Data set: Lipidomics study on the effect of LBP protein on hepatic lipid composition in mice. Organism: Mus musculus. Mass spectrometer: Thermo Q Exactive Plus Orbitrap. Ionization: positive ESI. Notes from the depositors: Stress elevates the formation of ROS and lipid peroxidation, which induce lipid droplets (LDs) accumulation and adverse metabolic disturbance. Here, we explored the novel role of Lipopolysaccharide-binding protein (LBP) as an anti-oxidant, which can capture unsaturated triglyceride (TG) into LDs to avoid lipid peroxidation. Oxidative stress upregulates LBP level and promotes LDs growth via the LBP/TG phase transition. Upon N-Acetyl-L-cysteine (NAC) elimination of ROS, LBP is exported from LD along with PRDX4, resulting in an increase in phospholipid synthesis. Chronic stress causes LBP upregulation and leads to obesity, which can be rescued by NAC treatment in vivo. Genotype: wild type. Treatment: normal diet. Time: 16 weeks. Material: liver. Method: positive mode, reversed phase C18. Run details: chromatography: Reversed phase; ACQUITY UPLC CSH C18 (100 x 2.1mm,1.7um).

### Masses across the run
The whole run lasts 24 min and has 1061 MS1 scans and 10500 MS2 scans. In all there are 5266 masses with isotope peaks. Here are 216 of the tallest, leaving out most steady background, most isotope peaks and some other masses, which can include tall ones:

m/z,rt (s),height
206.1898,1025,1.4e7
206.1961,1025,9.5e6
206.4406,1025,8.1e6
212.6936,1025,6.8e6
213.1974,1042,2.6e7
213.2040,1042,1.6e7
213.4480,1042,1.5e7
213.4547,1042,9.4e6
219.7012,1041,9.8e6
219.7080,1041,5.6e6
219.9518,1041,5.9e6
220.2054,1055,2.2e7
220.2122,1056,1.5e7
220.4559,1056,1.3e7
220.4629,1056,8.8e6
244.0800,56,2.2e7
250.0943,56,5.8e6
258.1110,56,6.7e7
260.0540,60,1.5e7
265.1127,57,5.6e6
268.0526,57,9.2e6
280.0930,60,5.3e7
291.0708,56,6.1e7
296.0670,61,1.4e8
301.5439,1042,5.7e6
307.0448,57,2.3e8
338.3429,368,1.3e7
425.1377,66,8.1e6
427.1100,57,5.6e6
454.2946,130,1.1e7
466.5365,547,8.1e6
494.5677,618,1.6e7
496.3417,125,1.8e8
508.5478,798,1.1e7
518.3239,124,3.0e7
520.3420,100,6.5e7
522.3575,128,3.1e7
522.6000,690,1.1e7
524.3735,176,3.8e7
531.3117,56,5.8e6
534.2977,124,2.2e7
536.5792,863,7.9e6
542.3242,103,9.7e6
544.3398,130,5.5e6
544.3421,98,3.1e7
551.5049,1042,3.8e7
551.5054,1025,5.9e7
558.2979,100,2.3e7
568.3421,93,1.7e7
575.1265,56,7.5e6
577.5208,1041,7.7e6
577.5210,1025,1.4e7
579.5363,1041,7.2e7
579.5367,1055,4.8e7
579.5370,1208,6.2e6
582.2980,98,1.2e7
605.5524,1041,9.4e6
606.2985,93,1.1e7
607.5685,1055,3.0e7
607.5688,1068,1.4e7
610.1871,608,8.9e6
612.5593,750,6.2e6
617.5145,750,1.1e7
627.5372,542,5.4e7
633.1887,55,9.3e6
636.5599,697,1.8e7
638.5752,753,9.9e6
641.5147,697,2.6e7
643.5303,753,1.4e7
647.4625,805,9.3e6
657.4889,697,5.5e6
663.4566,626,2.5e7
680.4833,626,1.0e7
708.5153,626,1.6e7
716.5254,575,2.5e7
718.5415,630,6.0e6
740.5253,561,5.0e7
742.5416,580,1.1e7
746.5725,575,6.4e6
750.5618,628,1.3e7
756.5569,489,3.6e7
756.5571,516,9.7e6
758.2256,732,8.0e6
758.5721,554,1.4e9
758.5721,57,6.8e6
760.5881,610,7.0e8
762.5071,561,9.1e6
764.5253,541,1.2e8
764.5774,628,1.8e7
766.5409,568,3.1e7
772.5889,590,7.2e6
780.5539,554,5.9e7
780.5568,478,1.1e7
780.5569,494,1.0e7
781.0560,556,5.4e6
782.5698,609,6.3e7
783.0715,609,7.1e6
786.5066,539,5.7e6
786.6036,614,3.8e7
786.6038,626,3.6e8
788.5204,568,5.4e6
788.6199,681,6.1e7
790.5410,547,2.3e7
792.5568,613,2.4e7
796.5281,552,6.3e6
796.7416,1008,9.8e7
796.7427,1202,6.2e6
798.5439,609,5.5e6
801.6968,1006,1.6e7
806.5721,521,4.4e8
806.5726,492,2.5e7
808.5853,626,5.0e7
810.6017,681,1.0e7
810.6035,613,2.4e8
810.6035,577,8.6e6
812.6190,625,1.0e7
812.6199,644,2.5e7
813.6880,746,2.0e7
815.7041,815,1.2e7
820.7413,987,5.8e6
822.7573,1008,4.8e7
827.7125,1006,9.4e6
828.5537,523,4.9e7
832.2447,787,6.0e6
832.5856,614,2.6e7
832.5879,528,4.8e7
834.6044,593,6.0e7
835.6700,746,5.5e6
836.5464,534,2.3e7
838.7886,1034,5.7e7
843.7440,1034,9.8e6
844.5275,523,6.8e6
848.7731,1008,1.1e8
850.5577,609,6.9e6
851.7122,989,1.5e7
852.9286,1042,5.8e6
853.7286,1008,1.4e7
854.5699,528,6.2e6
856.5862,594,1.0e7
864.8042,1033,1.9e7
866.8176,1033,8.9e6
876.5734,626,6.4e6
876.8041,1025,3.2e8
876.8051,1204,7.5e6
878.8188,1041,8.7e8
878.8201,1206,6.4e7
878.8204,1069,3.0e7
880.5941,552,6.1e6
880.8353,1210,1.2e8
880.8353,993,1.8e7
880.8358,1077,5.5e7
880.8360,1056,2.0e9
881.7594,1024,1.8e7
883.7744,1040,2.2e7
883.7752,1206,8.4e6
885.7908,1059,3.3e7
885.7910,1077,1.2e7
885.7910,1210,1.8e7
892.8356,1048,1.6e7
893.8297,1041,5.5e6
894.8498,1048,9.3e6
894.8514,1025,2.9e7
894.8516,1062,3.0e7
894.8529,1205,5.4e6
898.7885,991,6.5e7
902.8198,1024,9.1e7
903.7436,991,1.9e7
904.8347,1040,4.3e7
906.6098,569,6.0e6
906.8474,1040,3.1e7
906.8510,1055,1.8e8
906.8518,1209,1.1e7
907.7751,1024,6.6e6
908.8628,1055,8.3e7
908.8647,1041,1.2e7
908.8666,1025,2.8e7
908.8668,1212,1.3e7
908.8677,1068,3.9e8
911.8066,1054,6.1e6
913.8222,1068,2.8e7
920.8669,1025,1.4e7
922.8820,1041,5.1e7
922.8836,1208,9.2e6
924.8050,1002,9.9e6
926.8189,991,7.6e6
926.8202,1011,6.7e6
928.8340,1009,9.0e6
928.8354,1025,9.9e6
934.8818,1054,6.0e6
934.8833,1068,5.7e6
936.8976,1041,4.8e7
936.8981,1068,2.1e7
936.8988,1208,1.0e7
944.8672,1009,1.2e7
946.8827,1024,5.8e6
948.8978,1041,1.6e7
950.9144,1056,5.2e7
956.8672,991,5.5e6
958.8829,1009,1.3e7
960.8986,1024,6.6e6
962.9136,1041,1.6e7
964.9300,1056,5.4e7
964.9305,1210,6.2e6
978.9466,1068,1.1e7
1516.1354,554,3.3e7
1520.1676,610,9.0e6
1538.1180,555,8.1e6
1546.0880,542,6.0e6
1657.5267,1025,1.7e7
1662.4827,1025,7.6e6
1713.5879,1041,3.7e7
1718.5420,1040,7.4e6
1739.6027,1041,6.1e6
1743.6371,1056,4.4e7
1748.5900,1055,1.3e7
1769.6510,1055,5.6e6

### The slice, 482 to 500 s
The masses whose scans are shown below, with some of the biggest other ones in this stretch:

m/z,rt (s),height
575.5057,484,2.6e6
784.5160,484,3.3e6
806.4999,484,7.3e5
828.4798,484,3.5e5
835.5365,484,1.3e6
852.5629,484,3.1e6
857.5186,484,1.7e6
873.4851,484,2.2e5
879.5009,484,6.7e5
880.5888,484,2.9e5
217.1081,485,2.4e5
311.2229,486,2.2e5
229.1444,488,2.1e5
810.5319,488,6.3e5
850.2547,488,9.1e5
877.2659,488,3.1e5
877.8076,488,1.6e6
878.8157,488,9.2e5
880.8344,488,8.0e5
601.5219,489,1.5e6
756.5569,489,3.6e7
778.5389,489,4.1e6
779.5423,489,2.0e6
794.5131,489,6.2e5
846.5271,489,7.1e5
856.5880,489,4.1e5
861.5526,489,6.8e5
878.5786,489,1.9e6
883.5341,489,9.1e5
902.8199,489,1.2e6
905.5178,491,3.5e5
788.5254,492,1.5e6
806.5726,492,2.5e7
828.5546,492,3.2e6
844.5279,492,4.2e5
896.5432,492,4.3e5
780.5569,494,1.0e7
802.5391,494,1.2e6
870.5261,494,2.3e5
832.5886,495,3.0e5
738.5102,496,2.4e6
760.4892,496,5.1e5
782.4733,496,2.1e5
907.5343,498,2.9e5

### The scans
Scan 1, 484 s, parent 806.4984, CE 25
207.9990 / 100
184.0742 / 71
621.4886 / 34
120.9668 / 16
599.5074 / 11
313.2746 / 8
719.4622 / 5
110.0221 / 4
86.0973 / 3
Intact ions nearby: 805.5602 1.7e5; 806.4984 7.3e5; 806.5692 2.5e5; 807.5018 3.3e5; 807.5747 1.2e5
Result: [M+Na]+ of PS 36:4, C42H74NO10P. Another ion of the same compound would help confirm this. (p = 0.91).
Annotated peaks:
  207.9990: C3H8NNaO6P+

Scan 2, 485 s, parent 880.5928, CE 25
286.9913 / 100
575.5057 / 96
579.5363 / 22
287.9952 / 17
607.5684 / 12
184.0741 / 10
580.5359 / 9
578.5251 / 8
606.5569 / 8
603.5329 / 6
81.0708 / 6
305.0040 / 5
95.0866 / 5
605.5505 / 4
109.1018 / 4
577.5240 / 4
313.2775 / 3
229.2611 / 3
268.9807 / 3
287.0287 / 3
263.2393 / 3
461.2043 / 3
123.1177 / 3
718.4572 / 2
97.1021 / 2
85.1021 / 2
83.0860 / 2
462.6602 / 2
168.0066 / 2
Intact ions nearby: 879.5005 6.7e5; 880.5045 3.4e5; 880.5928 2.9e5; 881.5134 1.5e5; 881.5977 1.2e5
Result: Best ion formula, uncertain: C45H87NO13P+. The call may need more than this one scan. The spectrum may be mixed.

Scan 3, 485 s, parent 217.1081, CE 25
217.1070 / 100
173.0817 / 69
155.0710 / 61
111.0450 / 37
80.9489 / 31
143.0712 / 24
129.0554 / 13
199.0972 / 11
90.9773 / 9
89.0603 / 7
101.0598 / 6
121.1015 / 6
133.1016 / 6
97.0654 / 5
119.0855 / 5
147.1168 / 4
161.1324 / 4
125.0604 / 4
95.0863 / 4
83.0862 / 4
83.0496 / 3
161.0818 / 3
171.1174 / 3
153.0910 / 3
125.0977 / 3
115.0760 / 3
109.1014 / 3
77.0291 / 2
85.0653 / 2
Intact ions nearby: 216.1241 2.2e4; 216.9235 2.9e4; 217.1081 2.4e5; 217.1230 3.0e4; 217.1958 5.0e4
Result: Precursor loses H2O to 199.0972. Ranked ion formulas (unconfirmed): C10H17O5+, score 0.89. If C10H17O5+: peaks explained: 199.0972 C10H15O4+, 173.0817 C8H13O4+, 161.0818 C7H13O4+, 155.0710 C8H11O3+, 143.0712 C7H11O3+, 129.0554 C6H9O3+, 125.0977 C8H13O+, 125.0604 C7H9O2+, 121.1015 C9H13+, 119.0855 C9H11+, 115.0760 C6H11O2+, 111.0450 C6H7O2+, 101.0598 C5H9O2+, 97.0654 C6H9O+, 95.0863 C7H11+, 89.0603 C4H9O2+, 83.0862 C6H11+, 83.0496 C5H7O+.

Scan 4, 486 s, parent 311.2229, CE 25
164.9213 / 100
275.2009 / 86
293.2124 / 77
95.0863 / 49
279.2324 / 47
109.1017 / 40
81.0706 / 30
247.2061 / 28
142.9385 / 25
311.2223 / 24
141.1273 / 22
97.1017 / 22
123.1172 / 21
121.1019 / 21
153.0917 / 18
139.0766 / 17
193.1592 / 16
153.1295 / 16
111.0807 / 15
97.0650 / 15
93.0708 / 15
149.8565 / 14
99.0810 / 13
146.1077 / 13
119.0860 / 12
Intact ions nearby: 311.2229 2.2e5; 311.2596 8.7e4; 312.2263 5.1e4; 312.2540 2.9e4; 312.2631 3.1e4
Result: Ion formula C18H31O4+; adduct and structure open. (p = 0.97).
Annotated peaks:
  81.0706: C6H9+
  93.0708: C7H9+
  95.0863: C7H11+
  97.0650: C6H9O+
  97.1017: C7H13+
  99.0810: C6H11O+
  109.1017: C8H13+
  111.0807: C7H11O+
  119.0860: C9H11+
  121.1019: C9H13+
  123.1172: C9H15+
  139.0766: C8H11O2+
  153.0917: C9H13O2+
  153.1295: C10H17O+
  293.2124: C18H29O3+ (H2O lost)
  311.2223: C18H31O4+ precursor

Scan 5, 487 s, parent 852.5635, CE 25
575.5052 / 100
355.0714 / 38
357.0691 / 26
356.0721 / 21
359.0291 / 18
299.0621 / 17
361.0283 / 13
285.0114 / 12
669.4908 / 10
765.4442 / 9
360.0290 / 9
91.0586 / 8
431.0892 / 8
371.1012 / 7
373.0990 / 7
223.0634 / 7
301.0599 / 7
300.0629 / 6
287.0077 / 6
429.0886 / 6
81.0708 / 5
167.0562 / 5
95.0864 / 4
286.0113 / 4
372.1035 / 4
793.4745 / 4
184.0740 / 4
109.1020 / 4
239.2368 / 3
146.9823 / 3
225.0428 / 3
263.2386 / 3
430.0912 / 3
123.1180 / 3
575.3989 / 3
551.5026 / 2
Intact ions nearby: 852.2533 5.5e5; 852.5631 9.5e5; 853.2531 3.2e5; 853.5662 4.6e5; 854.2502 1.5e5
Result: Best ion formula, uncertain: C43H83NO13P+.

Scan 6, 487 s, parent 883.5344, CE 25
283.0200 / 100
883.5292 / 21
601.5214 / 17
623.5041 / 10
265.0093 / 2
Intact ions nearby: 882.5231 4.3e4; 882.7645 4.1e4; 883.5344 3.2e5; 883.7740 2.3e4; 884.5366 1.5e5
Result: Ion formula C45H81NaO13P+; adduct and structure open.

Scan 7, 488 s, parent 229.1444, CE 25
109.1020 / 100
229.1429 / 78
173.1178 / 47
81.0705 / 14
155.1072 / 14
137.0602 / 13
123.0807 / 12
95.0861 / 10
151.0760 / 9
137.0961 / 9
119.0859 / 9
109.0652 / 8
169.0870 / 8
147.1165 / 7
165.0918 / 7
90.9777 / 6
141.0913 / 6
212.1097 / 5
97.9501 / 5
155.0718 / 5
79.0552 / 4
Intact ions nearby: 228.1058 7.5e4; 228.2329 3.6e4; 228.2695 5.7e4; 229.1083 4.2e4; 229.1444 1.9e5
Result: By mass alone: 109.1020 C8H13+, 95.0861 C7H11+, 81.0705 C6H9+.

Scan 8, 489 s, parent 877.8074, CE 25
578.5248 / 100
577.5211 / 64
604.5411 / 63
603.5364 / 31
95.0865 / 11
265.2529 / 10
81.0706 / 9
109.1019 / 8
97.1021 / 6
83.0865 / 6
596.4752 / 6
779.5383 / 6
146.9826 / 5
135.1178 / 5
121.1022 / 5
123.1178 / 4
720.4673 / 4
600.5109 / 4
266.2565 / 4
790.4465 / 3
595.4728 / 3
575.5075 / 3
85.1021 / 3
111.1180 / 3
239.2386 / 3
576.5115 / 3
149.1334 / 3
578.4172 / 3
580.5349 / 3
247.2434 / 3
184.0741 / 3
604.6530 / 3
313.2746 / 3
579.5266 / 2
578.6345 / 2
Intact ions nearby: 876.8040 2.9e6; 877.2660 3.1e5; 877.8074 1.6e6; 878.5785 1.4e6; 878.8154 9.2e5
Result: Ion formula C55H106NO6+; adduct and structure open. What was isolated is the M+1 isotope of that ion.

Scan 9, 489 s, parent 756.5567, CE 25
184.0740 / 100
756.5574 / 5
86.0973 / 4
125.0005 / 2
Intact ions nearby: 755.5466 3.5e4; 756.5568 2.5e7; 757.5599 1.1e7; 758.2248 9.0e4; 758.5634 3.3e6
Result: Likely formula C42H78NO8P ([M+H]+, ion C42H79NO8P+). (p = 0.93). Likely class: Glycerophospholipids.
Annotated peaks:
  86.0973: C5H12N+
  184.0740: C5H15NO4P+
  756.5574: C42H79NO8P+ precursor

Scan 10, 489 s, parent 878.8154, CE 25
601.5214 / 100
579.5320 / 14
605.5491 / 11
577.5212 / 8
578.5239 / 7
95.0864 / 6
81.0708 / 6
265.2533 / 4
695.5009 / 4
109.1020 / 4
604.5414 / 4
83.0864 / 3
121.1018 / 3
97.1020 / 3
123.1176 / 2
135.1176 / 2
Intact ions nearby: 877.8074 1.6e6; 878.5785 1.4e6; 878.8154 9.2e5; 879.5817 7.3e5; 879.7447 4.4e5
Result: Best ion formula, uncertain: C55H106NO6+. What was isolated is the M+2 isotope of that ion. The spectrum may be mixed.

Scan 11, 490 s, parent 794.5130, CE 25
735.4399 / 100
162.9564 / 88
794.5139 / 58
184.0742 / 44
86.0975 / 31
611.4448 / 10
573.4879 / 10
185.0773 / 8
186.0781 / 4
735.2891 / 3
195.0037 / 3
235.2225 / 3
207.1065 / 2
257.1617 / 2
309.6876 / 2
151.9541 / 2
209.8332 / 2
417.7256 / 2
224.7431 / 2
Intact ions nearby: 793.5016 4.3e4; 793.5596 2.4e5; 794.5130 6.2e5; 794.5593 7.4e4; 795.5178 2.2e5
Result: Comes out with scan 9, and together they fit one molecule, C42H78NO8P, as [M+H]+ there and [M+K]+ here. Likely the lipid PC 34:3 (C42H78NO8P, [M+K]+). (p = 0.76).
Annotated peaks:
  86.0975: C5H12N+
  162.9564: C2H5KO4P+
  735.4399: C39H69KO8P+ (C3H9N lost)
  794.5139: C42H78KNO8P+ precursor

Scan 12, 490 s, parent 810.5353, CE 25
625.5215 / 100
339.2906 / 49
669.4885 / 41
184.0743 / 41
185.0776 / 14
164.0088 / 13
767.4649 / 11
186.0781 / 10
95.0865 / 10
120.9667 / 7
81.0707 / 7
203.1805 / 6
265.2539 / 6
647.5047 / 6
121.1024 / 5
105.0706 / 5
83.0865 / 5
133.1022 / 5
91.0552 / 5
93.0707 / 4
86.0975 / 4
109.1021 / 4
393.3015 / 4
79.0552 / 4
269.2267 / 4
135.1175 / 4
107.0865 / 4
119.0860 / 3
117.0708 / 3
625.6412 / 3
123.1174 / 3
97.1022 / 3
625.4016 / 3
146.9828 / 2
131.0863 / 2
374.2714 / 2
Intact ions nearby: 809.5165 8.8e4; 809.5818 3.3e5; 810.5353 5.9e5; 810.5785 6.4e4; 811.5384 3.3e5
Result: Ion formula C44H77NO10P+; adduct and structure open.

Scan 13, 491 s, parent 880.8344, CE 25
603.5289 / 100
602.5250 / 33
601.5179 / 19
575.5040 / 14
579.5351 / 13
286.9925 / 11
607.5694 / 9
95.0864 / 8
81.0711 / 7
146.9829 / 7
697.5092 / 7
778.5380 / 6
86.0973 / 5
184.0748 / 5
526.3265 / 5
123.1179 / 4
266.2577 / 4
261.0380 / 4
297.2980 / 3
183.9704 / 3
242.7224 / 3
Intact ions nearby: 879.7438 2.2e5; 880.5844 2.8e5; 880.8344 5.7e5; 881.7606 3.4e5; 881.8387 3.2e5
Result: Ion formula C55H110NO6+; adduct and structure open. A better scan would help confirm this. Much of the strong signal is not assigned to this ion.

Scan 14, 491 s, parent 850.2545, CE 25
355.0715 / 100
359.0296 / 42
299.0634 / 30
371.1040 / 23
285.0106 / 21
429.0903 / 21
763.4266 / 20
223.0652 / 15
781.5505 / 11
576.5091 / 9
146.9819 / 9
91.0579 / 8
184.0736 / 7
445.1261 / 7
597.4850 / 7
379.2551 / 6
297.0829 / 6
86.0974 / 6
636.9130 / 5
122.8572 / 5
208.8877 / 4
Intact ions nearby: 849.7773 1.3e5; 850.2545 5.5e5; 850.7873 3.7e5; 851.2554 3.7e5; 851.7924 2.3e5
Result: Likely siloxane background ion. (p = 0.95)

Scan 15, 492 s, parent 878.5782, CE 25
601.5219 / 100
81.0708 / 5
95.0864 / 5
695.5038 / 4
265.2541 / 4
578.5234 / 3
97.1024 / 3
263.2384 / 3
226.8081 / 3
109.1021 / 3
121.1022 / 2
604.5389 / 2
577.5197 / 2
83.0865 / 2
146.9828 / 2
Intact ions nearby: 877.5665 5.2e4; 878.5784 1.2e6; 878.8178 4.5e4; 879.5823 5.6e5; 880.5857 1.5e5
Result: Comes out with scan 6, and the two masses fit one molecule, C45H81O13P, as [M+Na]+ there and [M+NH4]+ here. A weak lead: PI 36:3, C45H81O13P, [M+NH4]+. (p = 0.56).
Annotated peaks:
  81.0708: C6H9+
  95.0864: C7H11+
  601.5219: C39H69O4+

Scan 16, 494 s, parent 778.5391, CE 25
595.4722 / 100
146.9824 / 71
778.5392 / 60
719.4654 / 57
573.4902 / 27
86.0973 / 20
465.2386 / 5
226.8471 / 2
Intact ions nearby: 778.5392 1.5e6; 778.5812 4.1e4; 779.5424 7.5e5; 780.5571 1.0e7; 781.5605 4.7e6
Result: Appears at about the same time as scan 11, and together they fit one molecule, C42H78NO8P, as [M+K]+ there and [M+Na]+ here. So this ion is probably C42H78NNaO8P+.
Annotated peaks:
  86.0973: C5H12N+
  146.9824: C2H5NaO4P+
  719.4654: C39H69NaO8P+ (C3H9N lost)
  778.5392: C42H78NNaO8P+ precursor

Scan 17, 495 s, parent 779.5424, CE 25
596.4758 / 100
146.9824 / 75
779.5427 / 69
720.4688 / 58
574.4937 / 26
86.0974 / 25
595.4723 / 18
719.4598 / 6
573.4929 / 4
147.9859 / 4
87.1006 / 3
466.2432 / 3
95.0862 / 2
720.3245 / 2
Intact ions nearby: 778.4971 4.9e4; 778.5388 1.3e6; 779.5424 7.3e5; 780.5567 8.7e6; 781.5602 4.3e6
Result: Likely the lipid PC 34:3 (C42H78NO8P, [M+Na]+). What was isolated is the M+1 isotope of that ion. (p = 0.75)

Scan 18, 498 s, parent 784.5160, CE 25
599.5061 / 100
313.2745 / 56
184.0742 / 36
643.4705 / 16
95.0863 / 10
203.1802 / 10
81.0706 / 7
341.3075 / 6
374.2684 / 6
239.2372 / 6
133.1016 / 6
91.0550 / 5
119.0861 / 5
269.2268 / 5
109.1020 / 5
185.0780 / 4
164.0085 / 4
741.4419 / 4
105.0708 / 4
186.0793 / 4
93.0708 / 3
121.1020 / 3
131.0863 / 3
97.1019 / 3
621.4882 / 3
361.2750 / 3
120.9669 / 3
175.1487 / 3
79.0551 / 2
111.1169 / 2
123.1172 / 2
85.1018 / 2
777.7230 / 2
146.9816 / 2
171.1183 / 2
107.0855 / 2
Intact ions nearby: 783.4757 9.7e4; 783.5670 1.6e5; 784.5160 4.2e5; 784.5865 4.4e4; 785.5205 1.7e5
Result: This mass peaks at the same time as that of scan 1, and together they fit one molecule, C42H74NO10P, as [M+Na]+ there and [M+H]+ here. [M+H]+ of PS 36:4, C42H74NO10P. (p = 0.96).
Annotated peaks:
  81.0706: C6H9+
  91.0550: C7H7+
  95.0863: C7H11+
  109.1020: C8H13+
  119.0861: C9H11+
  133.1016: C10H13+
  184.0742: C5H15NO4P+
  203.1802: C15H23+
  341.3075: C21H41O3+
  599.5061: C39H67O4+

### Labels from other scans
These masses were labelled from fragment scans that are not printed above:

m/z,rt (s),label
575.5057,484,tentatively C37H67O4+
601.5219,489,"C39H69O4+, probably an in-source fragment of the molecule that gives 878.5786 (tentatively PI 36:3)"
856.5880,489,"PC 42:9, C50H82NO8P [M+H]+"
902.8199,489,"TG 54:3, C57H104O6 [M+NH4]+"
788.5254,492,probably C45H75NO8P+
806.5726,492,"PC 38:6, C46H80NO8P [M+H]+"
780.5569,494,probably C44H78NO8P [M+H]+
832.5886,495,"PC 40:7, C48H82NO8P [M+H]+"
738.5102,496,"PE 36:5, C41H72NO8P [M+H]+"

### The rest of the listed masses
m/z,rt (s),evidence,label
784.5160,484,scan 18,"PS 36:4, C42H74NO10P [M+H]+"
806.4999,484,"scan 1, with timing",probably [M+Na]+ of the molecule that gives 784.5160 (PS 36:4)
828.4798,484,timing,probably [M+2Na-H]+ of the molecule that gives 784.5160 (PS 36:4)
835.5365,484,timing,probably [M+H]+ of the molecule that gives 852.5629 (tentatively C43H79O13P)
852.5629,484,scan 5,"tentatively C43H83NO13P+, which with 835.5365, 857.5186 and 879.5009 fits [M+NH4]+ of C43H79O13P"
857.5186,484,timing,probably [M+Na]+ of the molecule that gives 852.5629 (tentatively C43H79O13P)
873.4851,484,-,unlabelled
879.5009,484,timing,probably [M+2Na-H]+ of the molecule that gives 852.5629 (tentatively C43H79O13P)
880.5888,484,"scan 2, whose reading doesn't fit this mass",unlabelled
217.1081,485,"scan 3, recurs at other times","unlabelled (perhaps background, or a peak's tail)"
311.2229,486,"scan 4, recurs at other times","C18H31O4+ (perhaps background, or a peak's tail)"
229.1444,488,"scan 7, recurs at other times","unlabelled (perhaps background, or a peak's tail)"
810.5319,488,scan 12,probably C44H77NO10P+
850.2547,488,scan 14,probably a siloxane background ion
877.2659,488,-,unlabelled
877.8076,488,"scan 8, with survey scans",probably an isotope peak of 876.8040
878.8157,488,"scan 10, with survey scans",probably an isotope peak of 876.8040
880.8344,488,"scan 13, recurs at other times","probably C55H110NO6+ (the spectrum may be mixed) (perhaps background, or a peak's tail)"
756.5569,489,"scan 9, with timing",probably [M+H]+ of the molecule that gives 794.5131 (likely PC 34:3)
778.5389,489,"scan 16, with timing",probably [M+Na]+ of the molecule that gives 794.5131 (likely PC 34:3)
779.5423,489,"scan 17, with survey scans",probably an isotope peak of 778.5389
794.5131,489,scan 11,"likely PC 34:3, C42H78NO8P [M+K]+"
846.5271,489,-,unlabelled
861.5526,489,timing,probably [M+H]+ of the molecule that gives 878.5786 (tentatively PI 36:3)
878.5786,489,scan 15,"tentatively PI 36:3, C45H81O13P [M+NH4]+"
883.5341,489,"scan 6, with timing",probably [M+Na]+ of the molecule that gives 878.5786 (tentatively PI 36:3)
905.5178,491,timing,probably [M+2Na-H]+ of the molecule that gives 878.5786 (tentatively PI 36:3)
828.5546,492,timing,probably [M+Na]+ of the molecule that gives 806.5726 (PC 38:6)
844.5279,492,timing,probably [M+K]+ of the molecule that gives 806.5726 (PC 38:6)
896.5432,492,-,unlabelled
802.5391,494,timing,probably [M+Na]+ of the molecule that gives 780.5569 (C44H78NO8P)
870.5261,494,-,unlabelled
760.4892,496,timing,probably [M+Na]+ of the molecule that gives 738.5102 (PE 36:5)
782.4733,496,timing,probably [M+2Na-H]+ of the molecule that gives 738.5102 (PE 36:5)
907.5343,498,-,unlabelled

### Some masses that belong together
- At 484 s, 3 masses probably come from one molecule, PS 36:4 (C42H74NO10P): 784.5160 [M+H]+, 806.4999 [M+Na]+ and 828.4798 [M+2Na-H]+.
- At 484 s, 4 masses probably come from one molecule, C43H79O13P: 852.5629 [M+NH4]+, 835.5365 [M+H]+, 857.5186 [M+Na]+ and 879.5009 [M+2Na-H]+.
- At 489 s, 3 masses probably come from one molecule, likely PC 34:3 (C42H78NO8P): 794.5131 [M+K]+, 756.5569 [M+H]+ and 778.5389 [M+Na]+.
- At 489 s, 5 masses probably come from one molecule, tentatively PI 36:3 (C45H81O13P): 878.5786 [M+NH4]+, 861.5526 [M+H]+, 883.5341 [M+Na]+, 905.5178 [M+2Na-H]+ and 601.5219 fragment.
- At 492 s, 3 masses probably come from one molecule, PC 38:6 (C46H80NO8P): 806.5726 [M+H]+, 828.5546 [M+Na]+ and 844.5279 [M+K]+.
- At 494 s, 2 masses probably come from one molecule, C44H78NO8P: 780.5569 [M+H]+ and 802.5391 [M+Na]+.
- At 496 s, 3 masses probably come from one molecule, PE 36:5 (C41H72NO8P): 738.5102 [M+H]+, 760.4892 [M+Na]+ and 782.4733 [M+2Na-H]+.